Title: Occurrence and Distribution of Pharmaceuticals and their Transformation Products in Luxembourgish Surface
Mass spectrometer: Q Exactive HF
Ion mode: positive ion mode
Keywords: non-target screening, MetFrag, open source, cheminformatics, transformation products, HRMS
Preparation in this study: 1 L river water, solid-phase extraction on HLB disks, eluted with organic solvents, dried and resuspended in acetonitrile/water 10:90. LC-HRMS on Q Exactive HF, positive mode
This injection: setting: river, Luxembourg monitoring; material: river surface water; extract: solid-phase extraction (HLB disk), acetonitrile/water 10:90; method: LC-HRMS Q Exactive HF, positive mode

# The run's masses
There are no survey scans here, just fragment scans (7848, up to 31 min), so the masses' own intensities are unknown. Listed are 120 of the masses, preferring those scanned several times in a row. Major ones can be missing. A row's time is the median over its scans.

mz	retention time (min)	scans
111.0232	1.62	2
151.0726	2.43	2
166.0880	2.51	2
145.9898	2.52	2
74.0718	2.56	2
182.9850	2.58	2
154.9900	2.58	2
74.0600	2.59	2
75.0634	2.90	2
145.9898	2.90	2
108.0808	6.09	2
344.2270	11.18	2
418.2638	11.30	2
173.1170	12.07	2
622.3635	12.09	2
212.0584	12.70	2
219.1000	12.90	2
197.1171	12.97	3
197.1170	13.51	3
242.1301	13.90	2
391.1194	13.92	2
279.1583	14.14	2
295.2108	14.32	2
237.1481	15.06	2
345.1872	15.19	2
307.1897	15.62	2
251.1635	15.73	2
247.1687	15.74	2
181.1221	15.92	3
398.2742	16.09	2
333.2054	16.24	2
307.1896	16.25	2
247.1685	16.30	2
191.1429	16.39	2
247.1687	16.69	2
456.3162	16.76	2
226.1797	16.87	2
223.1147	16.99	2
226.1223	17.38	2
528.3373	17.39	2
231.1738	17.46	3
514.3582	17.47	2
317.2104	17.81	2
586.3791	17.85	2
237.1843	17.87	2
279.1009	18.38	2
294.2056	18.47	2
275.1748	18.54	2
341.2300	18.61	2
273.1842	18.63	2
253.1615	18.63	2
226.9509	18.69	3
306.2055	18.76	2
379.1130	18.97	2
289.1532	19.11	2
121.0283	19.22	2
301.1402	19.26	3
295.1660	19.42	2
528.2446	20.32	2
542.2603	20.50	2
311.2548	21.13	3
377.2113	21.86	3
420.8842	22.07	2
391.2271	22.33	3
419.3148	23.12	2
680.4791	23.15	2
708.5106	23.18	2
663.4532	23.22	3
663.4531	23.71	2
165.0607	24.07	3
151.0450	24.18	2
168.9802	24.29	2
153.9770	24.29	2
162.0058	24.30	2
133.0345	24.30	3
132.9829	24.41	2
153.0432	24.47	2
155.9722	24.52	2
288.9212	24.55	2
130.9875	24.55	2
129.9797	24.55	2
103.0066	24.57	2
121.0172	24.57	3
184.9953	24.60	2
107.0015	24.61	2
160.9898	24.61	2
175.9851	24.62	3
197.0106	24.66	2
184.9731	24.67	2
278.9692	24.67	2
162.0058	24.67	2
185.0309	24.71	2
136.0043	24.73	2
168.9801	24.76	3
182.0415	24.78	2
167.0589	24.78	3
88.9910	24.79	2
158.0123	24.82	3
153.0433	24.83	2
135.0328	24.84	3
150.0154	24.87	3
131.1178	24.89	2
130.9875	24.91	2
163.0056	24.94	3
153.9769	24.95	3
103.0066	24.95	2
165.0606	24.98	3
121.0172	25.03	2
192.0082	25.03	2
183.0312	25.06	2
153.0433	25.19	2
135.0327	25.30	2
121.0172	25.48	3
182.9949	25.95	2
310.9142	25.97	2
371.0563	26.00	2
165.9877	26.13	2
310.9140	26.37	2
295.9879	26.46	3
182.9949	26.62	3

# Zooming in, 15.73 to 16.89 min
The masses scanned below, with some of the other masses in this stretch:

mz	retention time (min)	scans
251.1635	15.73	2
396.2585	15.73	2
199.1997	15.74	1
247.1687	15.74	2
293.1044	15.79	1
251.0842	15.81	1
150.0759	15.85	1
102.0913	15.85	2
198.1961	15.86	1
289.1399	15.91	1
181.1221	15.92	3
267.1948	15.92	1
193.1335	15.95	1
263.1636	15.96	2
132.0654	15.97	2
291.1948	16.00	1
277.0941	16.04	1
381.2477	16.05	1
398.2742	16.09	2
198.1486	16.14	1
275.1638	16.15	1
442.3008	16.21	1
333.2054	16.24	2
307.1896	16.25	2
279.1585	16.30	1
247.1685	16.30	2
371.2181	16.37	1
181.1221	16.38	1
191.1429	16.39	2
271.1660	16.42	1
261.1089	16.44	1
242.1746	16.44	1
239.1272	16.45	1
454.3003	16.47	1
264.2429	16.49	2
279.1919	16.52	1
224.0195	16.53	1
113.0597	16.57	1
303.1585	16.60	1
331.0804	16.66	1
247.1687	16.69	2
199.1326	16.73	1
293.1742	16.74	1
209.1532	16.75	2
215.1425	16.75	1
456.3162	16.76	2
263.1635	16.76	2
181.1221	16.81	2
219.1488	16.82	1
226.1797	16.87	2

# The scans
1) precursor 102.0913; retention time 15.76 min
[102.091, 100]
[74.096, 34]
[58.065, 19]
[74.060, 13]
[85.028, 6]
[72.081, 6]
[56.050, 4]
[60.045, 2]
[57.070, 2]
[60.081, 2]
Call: The ion is C5H12NO+.
Peak formulas, by exact mass:
- 102.091 = C5H12NO+ precursor
- 74.096 = C4H12N+ (loss of CO)
- 74.060 = C3H8NO+ (loss of C2H4)
- 72.081 = C4H10N+ (loss of CH2O)
- 60.081 = C3H10N+ (loss of C2H2O)
- 60.045 = C2H6NO+ (loss of C3H6)
- 58.065 = C3H8N+ (loss of C2H4O)
- 57.070 = C4H9+ (loss of CH3NO)
- 56.050 = C3H6N+ (loss of C2H6O)

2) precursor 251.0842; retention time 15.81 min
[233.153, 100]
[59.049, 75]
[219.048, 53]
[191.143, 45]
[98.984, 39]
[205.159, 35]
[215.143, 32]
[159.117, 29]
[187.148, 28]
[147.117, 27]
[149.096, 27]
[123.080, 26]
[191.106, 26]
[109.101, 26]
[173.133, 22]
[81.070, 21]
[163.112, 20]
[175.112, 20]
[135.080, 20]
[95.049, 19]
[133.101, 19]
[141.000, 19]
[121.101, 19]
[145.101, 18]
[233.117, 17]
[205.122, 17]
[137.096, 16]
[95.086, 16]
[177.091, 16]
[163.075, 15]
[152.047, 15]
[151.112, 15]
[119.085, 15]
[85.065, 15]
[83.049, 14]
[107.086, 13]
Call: Fragments with one fitting formula: 159.117 C12H15+, 149.096 C10H13O+, 147.117 C11H15+, 145.101 C11H13+, 133.101 C10H13+, 121.101 C9H13+, 119.085 C9H11+, 109.101 C8H13+, 107.086 C8H11+, 95.086 C7H11+, 81.070 C6H9+, 59.049 C3H7O+. No confident formula. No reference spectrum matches.

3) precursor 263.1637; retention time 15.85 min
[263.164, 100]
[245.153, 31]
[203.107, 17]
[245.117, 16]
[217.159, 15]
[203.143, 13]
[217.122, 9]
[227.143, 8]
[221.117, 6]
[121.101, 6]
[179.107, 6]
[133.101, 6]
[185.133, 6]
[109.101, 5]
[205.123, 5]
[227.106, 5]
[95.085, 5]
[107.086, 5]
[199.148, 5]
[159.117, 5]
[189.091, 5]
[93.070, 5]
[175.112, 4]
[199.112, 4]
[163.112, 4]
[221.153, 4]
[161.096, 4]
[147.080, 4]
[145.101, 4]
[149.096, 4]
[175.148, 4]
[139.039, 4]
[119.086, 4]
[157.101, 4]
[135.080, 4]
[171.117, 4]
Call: The ion is C16H23O3+.
Peak formulas, by exact mass:
- 263.164 = C16H23O3+ precursor
- 245.153 = C16H21O2+ (loss of H2O)
- 227.143 = C16H19O+ (loss of 2 H2O)
- 221.153 = C14H21O2+ (loss of C2H2O)
- 221.117 = C13H17O3+ (loss of C3H6)
- 217.159 = C15H21O+ (loss of CH2O2)
- 217.122 = C14H17O2+ (loss of C2H6O)
- 205.123 = C13H17O2+ (loss of C3H6O)
- 203.143 = C14H19O+ (loss of C2H4O2)
- 203.107 = C13H15O2+ (loss of C3H8O)
- 199.148 = C15H19+ (loss of CH2O2 + H2O)
- 199.112 = C14H15O+
- 189.091 = C12H13O2+ (loss of C4H10O)
- 185.133 = C14H17+ (loss of C2H6O3)
- 179.107 = C11H15O2+ (loss of C5H8O)
- 175.148 = C13H19+ (loss of C3H4O3)
- 175.112 = C12H15O+ (loss of C4H8O2)
- 171.117 = C13H15+ (loss of C3H8O3)
- 163.112 = C11H15O+
- 161.096 = C11H13O+
- 159.117 = C12H15+
- 157.101 = C12H13+
- 149.096 = C10H13O+
- 147.080 = C10H11O+
- 145.101 = C11H13+
- 139.039 = C7H7O3+
- 135.080 = C9H11O+
- 133.101 = C10H13+
- 121.101 = C9H13+
- 119.086 = C9H11+
- 109.101 = C8H13+
- 107.086 = C8H11+
- 95.085 = C7H11+
- 93.070 = C7H9+

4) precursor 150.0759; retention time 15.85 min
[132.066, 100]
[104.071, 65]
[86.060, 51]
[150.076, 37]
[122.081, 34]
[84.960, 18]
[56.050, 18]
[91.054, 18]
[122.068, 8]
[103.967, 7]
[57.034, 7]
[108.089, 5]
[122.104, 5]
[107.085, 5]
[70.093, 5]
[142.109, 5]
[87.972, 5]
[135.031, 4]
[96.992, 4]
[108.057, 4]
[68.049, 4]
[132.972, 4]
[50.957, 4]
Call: Likely formula C5H11NO4 ([M+H]+, ion C5H12NO4+).
Structure candidates for C5H11NO4 [M+H]+, most likely first:
- 0.48 N-[1,3-dihydroxy-2-(hydroxymethyl)propan-2-yl]formamide, O=CNC(CO)(CO)CO
- 0.10 N-(2,3,4-trihydroxybutyl)formamide, O=CNCC(O)C(O)CO
- 0.42 not listed
Peak formulas, by exact mass:
- 150.076 = C5H12NO4+ precursor
- 132.066 = C5H10NO3+ (loss of H2O)
- 122.081 = C4H12NO3+ (loss of CO)
- 104.071 = C4H10NO2+ (loss of CH2O2)
- 86.060 = C4H8NO+ (loss of CH2O2 + H2O)
- 68.049 = C4H6N+
- 57.034 = C3H5O+ (loss of C2H7NO3)
- 56.050 = C3H6N+ (loss of C2H6O4)

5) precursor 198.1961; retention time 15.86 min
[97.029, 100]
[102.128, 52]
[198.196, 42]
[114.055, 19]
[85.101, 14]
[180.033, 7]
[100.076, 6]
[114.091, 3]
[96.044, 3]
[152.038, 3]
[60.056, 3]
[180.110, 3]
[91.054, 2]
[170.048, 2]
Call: Fragments with one fitting formula: 102.128 C6H16N+, 85.101 C6H13+. No confident formula. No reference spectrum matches.

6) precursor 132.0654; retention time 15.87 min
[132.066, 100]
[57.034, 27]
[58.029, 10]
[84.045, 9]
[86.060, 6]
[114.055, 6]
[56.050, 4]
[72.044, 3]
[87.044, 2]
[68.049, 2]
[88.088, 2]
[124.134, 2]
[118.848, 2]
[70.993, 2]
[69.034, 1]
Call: The ion is C5H10NO3+.
Peak formulas, by exact mass:
- 132.066 = C5H10NO3+ precursor
- 114.055 = C5H8NO2+ (loss of H2O)
- 87.044 = C4H7O2+ (loss of CH3NO)
- 86.060 = C4H8NO+ (loss of CH2O2)
- 84.045 = C4H6NO+ (loss of CH4O2)
- 72.044 = C3H6NO+ (loss of C2H4O2)
- 69.034 = C4H5O+ (loss of CH5NO2)
- 68.049 = C4H6N+ (loss of CH2O2 + H2O)
- 58.029 = C2H4NO+ (loss of C3H6O2)
- 57.034 = C3H5O+ (loss of C2H5NO2)
- 56.050 = C3H6N+ (loss of C2H4O3)

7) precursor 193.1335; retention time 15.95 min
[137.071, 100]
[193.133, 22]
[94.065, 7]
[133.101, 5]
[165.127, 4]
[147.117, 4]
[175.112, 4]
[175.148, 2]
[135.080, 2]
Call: Likely formula C11H16N2O ([M+H]+, ion C11H17N2O+). Likely class: Benzene and substituted derivatives.
Peak formulas, by exact mass:
- 193.133 = C11H17N2O+ precursor
- 137.071 = C7H9N2O+ (loss of C4H8)
- 133.101 = C10H13+ (loss of CH4N2O)
- 94.065 = C6H8N+ (loss of C5H9NO)

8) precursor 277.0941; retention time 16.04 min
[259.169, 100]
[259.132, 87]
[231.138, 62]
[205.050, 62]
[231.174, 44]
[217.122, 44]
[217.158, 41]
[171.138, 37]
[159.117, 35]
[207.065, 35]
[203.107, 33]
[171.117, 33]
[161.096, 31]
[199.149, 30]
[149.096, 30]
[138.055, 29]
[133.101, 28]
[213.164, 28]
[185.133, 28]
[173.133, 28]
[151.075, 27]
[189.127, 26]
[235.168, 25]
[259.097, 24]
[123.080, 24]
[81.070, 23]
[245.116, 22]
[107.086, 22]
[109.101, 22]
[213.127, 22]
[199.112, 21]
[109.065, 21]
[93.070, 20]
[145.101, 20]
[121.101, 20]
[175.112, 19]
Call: Fragments with one fitting formula: 145.101 C11H13+, 121.101 C9H13+, 109.101 C8H13+, 107.086 C8H11+, 93.070 C7H9+, 81.070 C6H9+. No confident formula. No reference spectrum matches.

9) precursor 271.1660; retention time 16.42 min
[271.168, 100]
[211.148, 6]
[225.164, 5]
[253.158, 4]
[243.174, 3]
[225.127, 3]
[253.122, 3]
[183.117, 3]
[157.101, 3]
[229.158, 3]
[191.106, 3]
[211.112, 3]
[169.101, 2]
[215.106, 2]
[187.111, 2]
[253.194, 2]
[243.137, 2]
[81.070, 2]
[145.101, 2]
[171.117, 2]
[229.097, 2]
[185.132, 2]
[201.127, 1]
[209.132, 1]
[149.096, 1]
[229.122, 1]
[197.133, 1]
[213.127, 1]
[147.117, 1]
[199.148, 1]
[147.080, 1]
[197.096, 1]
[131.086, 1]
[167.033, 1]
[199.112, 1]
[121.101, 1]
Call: The ion is C16H24NaO2+. This ion alone may not settle the call.
Peak formulas, by exact mass:
- 271.168 = C16H24NaO2+ precursor
- 229.158 = C16H21O+
- 211.148 = C16H19+
- 201.127 = C14H17O+
- 199.148 = C15H19+
- 197.133 = C15H17+
- 191.106 = C12H15O2+ (loss of C4H9Na)
- 187.111 = C13H15O+
- 185.132 = C14H17+
- 183.117 = C14H15+
- 171.117 = C13H15+
- 169.101 = C13H13+
- 157.101 = C12H13+
- 149.096 = C10H13O+
- 147.117 = C11H15+
- 147.080 = C10H11O+
- 145.101 = C11H13+
- 131.086 = C10H11+
- 121.101 = C9H13+
- 81.070 = C6H9+

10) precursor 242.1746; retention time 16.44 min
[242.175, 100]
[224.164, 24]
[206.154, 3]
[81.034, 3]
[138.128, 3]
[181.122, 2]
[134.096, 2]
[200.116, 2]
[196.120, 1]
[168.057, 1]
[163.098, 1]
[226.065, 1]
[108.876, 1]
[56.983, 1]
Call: Likely formula C13H23NO3 ([M+H]+, ion C13H24NO3+).
Peak formulas, by exact mass:
- 242.175 = C13H24NO3+ precursor
- 224.164 = C13H22NO2+ (loss of H2O)
- 206.154 = C13H20NO+ (loss of 2 H2O)
- 181.122 = C11H17O2+ (loss of C2H7NO)
- 138.128 = C9H16N+
- 81.034 = C5H5O+

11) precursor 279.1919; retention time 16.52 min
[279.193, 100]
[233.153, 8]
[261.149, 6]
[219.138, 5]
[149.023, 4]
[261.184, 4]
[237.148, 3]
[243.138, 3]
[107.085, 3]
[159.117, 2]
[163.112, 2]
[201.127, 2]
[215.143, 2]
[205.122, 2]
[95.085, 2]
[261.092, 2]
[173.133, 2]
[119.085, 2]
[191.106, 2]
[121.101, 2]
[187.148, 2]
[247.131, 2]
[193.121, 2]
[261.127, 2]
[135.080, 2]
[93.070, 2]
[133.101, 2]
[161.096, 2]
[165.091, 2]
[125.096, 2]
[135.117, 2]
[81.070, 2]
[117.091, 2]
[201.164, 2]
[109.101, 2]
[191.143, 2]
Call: Fragments with one fitting formula: 125.096 C8H13O+, 109.101 C8H13+, 95.085 C7H11+, 81.070 C6H9+. No confident formula. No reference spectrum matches.

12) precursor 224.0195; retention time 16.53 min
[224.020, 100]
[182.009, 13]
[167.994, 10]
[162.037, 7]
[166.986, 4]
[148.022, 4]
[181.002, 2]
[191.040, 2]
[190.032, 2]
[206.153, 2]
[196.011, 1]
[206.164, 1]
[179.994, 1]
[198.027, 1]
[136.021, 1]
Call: Likely 1-(1,3-benzothiazol-2-ylsulfanyl)propan-2-one, CC(=O)CSc1nc2ccccc2s1 (C10H9NOS2, [M+H]+).
Structure candidates for C10H9NOS2 [M+H]+, most likely first:
- 0.76 1-(1,3-benzothiazol-2-ylsulfanyl)propan-2-one, CC(=O)CSc1nc2ccccc2s1
- 0.24 not listed
Peak formulas, by exact mass:
- 224.020 = C10H10NOS2+ precursor
- 191.040 = C10H9NOS+•
- 190.032 = C10H8NOS+ (loss of H2S)
- 182.009 = C8H8NS2+ (loss of C2H2O)
- 181.002 = C8H7NS2+•
- 179.994 = C8H6NS2+ (loss of C2H4O)
- 167.994 = C7H6NS2+ (piece *Sc1nc2ccccc2s1)
- 166.986 = C7H5NS2+•
- 162.037 = C9H8NS+ (loss of CH2OS)
- 148.022 = C8H6NS+ (loss of C2H4OS)
- 136.021 = C7H6NS+ (piece *c1nc2ccccc2s1)

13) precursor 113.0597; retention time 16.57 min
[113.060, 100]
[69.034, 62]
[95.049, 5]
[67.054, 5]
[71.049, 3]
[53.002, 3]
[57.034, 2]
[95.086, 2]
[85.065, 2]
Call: The ion is C6H9O2+.
Peak formulas, by exact mass:
- 113.060 = C6H9O2+ precursor
- 95.049 = C6H7O+ (loss of H2O)
- 71.049 = C4H7O+ (loss of C2H2O)
- 69.034 = C4H5O+ (loss of C2H4O)
- 67.054 = C5H7+ (loss of CH2O2)
- 53.002 = C3HO+ (loss of C3H8O)

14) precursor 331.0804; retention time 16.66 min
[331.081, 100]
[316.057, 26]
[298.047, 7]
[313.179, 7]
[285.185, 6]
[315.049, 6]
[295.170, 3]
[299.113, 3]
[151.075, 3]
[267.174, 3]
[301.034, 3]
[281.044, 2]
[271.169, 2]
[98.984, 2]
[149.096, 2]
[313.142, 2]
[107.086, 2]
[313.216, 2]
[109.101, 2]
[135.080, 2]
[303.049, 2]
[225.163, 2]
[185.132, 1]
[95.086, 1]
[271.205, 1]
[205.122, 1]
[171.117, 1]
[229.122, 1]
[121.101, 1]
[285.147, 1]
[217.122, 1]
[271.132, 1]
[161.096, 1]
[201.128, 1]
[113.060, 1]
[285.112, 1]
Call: Tentative composition C17H15O7+.
Peak formulas, by exact mass:
- 331.081 = C17H15O7+ precursor
- 316.057 = C16H12O7+•
- 315.049 = C16H11O7+ (loss of CH4)
- 303.049 = C15H11O7+ (loss of C2H4)
- 301.034 = C15H9O7+ (loss of C2H6)
- 298.047 = C16H10O6+•
- 281.044 = C16H9O5+
- 151.075 = C9H11O2+
- 135.080 = C9H11O+
- 113.060 = C6H9O2+

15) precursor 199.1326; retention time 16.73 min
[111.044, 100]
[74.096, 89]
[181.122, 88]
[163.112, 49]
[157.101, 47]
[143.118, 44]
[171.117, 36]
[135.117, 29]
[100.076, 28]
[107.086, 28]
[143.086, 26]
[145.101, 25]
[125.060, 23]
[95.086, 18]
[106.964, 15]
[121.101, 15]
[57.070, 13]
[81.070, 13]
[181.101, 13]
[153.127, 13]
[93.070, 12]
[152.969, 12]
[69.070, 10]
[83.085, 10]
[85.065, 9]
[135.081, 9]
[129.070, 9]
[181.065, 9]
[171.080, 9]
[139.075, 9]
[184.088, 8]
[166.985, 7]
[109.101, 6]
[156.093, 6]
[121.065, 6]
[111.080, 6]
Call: Likely formula C11H18O3 ([M+H]+, ion C11H19O3+).
Peak formulas, by exact mass:
- 181.122 = C11H17O2+ (loss of H2O)
- 163.112 = C11H15O+ (loss of 2 H2O)
- 153.127 = C10H17O+ (loss of CH2O2)
- 145.101 = C11H13+ (loss of 3 H2O)
- 139.075 = C8H11O2+ (loss of C3H8O)
- 135.117 = C10H15+ (loss of CH2O2 + H2O)
- 135.081 = C9H11O+
- 129.070 = C10H9+
- 125.060 = C7H9O2+ (loss of C4H10O)
- 121.101 = C9H13+ (loss of C2H6O3)
- 121.065 = C8H9O+
- 111.080 = C7H11O+ (loss of C4H8O2)
- 111.044 = C6H7O2+ (loss of C5H12O)
- 109.101 = C8H13+ (loss of C3H6O3)
- 107.086 = C8H11+ (loss of C3H8O3)
- 95.086 = C7H11+
- 93.070 = C7H9+
- 85.065 = C5H9O+
- 83.085 = C6H11+
- 81.070 = C6H9+
- 69.070 = C5H9+
- 57.070 = C4H9+

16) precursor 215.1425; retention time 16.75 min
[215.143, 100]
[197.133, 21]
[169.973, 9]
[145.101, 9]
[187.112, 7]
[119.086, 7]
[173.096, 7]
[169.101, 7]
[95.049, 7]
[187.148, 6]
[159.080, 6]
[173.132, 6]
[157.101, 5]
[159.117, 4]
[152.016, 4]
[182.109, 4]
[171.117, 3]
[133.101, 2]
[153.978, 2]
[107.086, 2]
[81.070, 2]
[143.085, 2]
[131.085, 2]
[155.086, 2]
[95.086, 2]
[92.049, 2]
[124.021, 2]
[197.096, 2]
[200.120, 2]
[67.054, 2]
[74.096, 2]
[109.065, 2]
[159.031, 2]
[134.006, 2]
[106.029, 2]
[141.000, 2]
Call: The ion is C15H19O+.
Peak formulas, by exact mass:
- 215.143 = C15H19O+ precursor
- 197.133 = C15H17+ (loss of H2O)
- 187.148 = C14H19+ (loss of CO)
- 187.112 = C13H15O+ (loss of C2H4)
- 182.109 = C14H14+•
- 173.132 = C13H17+ (loss of C2H2O)
- 173.096 = C12H13O+ (loss of C3H6)
- 171.117 = C13H15+ (loss of C2H4O)
- 169.101 = C13H13+ (loss of C2H6O)
- 159.117 = C12H15+ (loss of C3H4O)
- 159.080 = C11H11O+ (loss of C4H8)
- 157.101 = C12H13+ (loss of C3H6O)
- 155.086 = C12H11+ (loss of C3H8O)
- 145.101 = C11H13+ (loss of C4H6O)
- 143.085 = C11H11+ (loss of C4H8O)
- 133.101 = C10H13+ (loss of C5H6O)
- 131.085 = C10H11+ (loss of C5H8O)
- 119.086 = C9H11+ (loss of C6H8O)
- 109.065 = C7H9O+
- 107.086 = C8H11+
- 95.086 = C7H11+
- 95.049 = C6H7O+
- 81.070 = C6H9+
- 67.054 = C5H7+

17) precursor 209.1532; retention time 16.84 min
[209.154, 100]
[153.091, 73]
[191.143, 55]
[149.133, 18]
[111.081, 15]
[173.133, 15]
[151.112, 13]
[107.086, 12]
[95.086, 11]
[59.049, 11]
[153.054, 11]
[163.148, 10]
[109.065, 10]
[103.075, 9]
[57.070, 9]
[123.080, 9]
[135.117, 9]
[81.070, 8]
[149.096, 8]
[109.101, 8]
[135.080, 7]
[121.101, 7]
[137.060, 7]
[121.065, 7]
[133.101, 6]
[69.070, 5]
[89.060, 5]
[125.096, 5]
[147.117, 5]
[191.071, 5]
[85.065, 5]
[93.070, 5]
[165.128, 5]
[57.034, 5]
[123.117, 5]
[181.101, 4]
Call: Likely formula C13H20O2 ([M+H]+, ion C13H21O2+).
Structure candidates for C13H20O2 [M+H]+, most likely first:
- 0.05 CC(=O)C=CC12OC1(C)CCCC2(C)C
- 0.05 hydroxy-beta-ionone, CC(=O)C=CC1=C(C)CC(O)CC1(C)C
- 0.90 not listed
Peak formulas, by exact mass:
- 209.154 = C13H21O2+ precursor
- 191.143 = C13H19O+ (loss of H2O)
- 173.133 = C13H17+ (loss of 2 H2O)
- 165.128 = C11H17O+ (loss of C2H4O)
- 163.148 = C12H19+ (loss of CH2O2)
- 153.091 = C9H13O2+ (loss of C4H8)
- 151.112 = C10H15O+ (loss of C3H6O)
- 149.133 = C11H17+ (loss of C2H4O2)
- 149.096 = C10H13O+ (loss of C3H8O)
- 147.117 = C11H15+ (loss of C2H6O2)
- 137.060 = C8H9O2+ (loss of C5H12)
- 135.117 = C10H15+ (loss of C3H6O2)
- 135.080 = C9H11O+ (loss of C4H10O)
- 133.101 = C10H13+ (loss of C3H8O2)
- 125.096 = C8H13O+ (loss of C5H8O)
- 123.117 = C9H15+ (loss of C4H6O2)
- 123.080 = C8H11O+ (loss of C5H10O)
- 121.101 = C9H13+ (loss of C4H8O2)
- 121.065 = C8H9O+ (loss of C5H12O)
- 111.081 = C7H11O+ (loss of C6H10O)
- 109.101 = C8H13+
- 109.065 = C7H9O+
- 107.086 = C8H11+
- 103.075 = C5H11O2+
- 95.086 = C7H11+
- 93.070 = C7H9+
- 85.065 = C5H9O+
- 81.070 = C6H9+
- 69.070 = C5H9+
- 59.049 = C3H7O+
- 57.070 = C4H9+
- 57.034 = C3H5O+

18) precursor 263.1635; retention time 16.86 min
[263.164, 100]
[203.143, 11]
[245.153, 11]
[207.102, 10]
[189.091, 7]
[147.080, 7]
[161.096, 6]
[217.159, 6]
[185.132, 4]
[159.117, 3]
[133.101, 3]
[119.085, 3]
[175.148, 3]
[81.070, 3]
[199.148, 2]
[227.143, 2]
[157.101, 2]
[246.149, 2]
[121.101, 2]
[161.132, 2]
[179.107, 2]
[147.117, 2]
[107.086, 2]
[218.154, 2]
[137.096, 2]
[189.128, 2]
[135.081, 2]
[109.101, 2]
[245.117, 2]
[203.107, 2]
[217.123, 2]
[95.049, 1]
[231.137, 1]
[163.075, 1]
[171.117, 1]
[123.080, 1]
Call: The ion is C16H23O3+.
Peak formulas, by exact mass:
- 263.164 = C16H23O3+ precursor
- 245.153 = C16H21O2+ (loss of H2O)
- 231.137 = C15H19O2+ (loss of CH4O)
- 227.143 = C16H19O+ (loss of 2 H2O)
- 217.159 = C15H21O+ (loss of CH2O2)
- 217.123 = C14H17O2+ (loss of C2H6O)
- 207.102 = C12H15O3+ (loss of C4H8)
- 203.143 = C14H19O+ (loss of C2H4O2)
- 203.107 = C13H15O2+ (loss of C3H8O)
- 199.148 = C15H19+ (loss of CH2O2 + H2O)
- 189.128 = C13H17O+ (loss of C3H6O2)
- 189.091 = C12H13O2+ (loss of C4H10O)
- 185.132 = C14H17+ (loss of C2H6O3)
- 179.107 = C11H15O2+ (loss of C5H8O)
- 175.148 = C13H19+ (loss of C3H4O3)
- 171.117 = C13H15+ (loss of C3H8O3)
- 163.075 = C10H11O2+
- 161.132 = C12H17+
- 161.096 = C11H13O+
- 159.117 = C12H15+
- 157.101 = C12H13+
- 147.117 = C11H15+
- 147.080 = C10H11O+
- 137.096 = C9H13O+
- 135.081 = C9H11O+
- 133.101 = C10H13+
- 123.080 = C8H11O+
- 121.101 = C9H13+
- 119.085 = C9H11+
- 109.101 = C8H13+
- 107.086 = C8H11+
- 95.049 = C6H7O+
- 81.070 = C6H9+

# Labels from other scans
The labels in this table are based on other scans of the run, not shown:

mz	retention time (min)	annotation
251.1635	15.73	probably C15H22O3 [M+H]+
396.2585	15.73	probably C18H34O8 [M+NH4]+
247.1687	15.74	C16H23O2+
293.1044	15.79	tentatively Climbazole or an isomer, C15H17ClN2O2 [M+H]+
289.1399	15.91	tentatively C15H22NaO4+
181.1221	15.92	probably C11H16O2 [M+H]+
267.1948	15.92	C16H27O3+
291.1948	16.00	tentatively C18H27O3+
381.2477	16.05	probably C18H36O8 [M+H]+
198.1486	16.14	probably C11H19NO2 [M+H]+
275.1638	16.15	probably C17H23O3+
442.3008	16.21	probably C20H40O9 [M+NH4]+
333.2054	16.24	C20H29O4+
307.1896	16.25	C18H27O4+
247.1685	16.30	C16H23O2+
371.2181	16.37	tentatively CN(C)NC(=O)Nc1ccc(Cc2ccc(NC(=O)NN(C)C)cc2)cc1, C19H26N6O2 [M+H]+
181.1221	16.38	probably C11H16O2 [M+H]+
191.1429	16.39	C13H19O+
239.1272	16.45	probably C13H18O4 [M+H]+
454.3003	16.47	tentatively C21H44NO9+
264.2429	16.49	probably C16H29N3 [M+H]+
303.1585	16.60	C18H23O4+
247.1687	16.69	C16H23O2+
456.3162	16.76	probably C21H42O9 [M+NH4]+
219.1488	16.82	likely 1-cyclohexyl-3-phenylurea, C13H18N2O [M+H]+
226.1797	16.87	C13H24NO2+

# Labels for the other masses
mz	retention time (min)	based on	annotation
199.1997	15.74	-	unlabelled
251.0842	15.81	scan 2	unlabelled
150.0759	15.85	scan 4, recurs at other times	probably C5H11NO4 [M+H]+ (perhaps background, or a peak's tail)
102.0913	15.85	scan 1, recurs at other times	C5H12NO+ (perhaps background, or a peak's tail)
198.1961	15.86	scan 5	unlabelled
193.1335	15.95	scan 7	probably C11H16N2O [M+H]+
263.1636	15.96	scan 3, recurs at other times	C16H23O3+ (perhaps background, or a peak's tail)
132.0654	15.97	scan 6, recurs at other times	C5H10NO3+ (perhaps background, or a peak's tail)
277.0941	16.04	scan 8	unlabelled
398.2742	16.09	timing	probably [M+NH4]+ of the molecule that gives 381.2477 (C18H36O8)
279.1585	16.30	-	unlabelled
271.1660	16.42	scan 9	probably C16H24NaO2+
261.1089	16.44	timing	probably [M+Na]+ of the molecule that gives 239.1272 (C13H18O4)
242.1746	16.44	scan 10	probably C13H23NO3 [M+H]+
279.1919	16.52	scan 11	unlabelled
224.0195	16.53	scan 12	likely 1-(1,3-benzothiazol-2-ylsulfanyl)propan-2-one, C10H9NOS2 [M+H]+, usually a lab contaminant
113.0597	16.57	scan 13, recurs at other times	C6H9O2+ (perhaps background, or a peak's tail)
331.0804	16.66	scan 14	tentatively C17H15O7+
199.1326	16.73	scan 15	probably C11H18O3 [M+H]+
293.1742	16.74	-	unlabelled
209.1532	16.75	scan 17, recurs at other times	probably C13H20O2 [M+H]+ (perhaps background, or a peak's tail)
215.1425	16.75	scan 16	C15H19O+
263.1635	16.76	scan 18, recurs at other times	C16H23O3+ (perhaps background, or a peak's tail)
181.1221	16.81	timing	probably [M+H-H2O]+ of the molecule that gives 199.1326 (C11H18O3)

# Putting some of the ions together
- At 16.05 min, 2 masses probably come from one molecule, C18H36O8: 381.2477 [M+H]+ and 398.2742 [M+NH4]+.
- At 16.45 min, 2 masses probably come from one molecule, C13H18O4: 239.1272 [M+H]+ and 261.1089 [M+Na]+.
- At 16.73 min, 2 masses probably come from one molecule, C11H18O3: 199.1326 [M+H]+ and 181.1221 [M+H-H2O]+.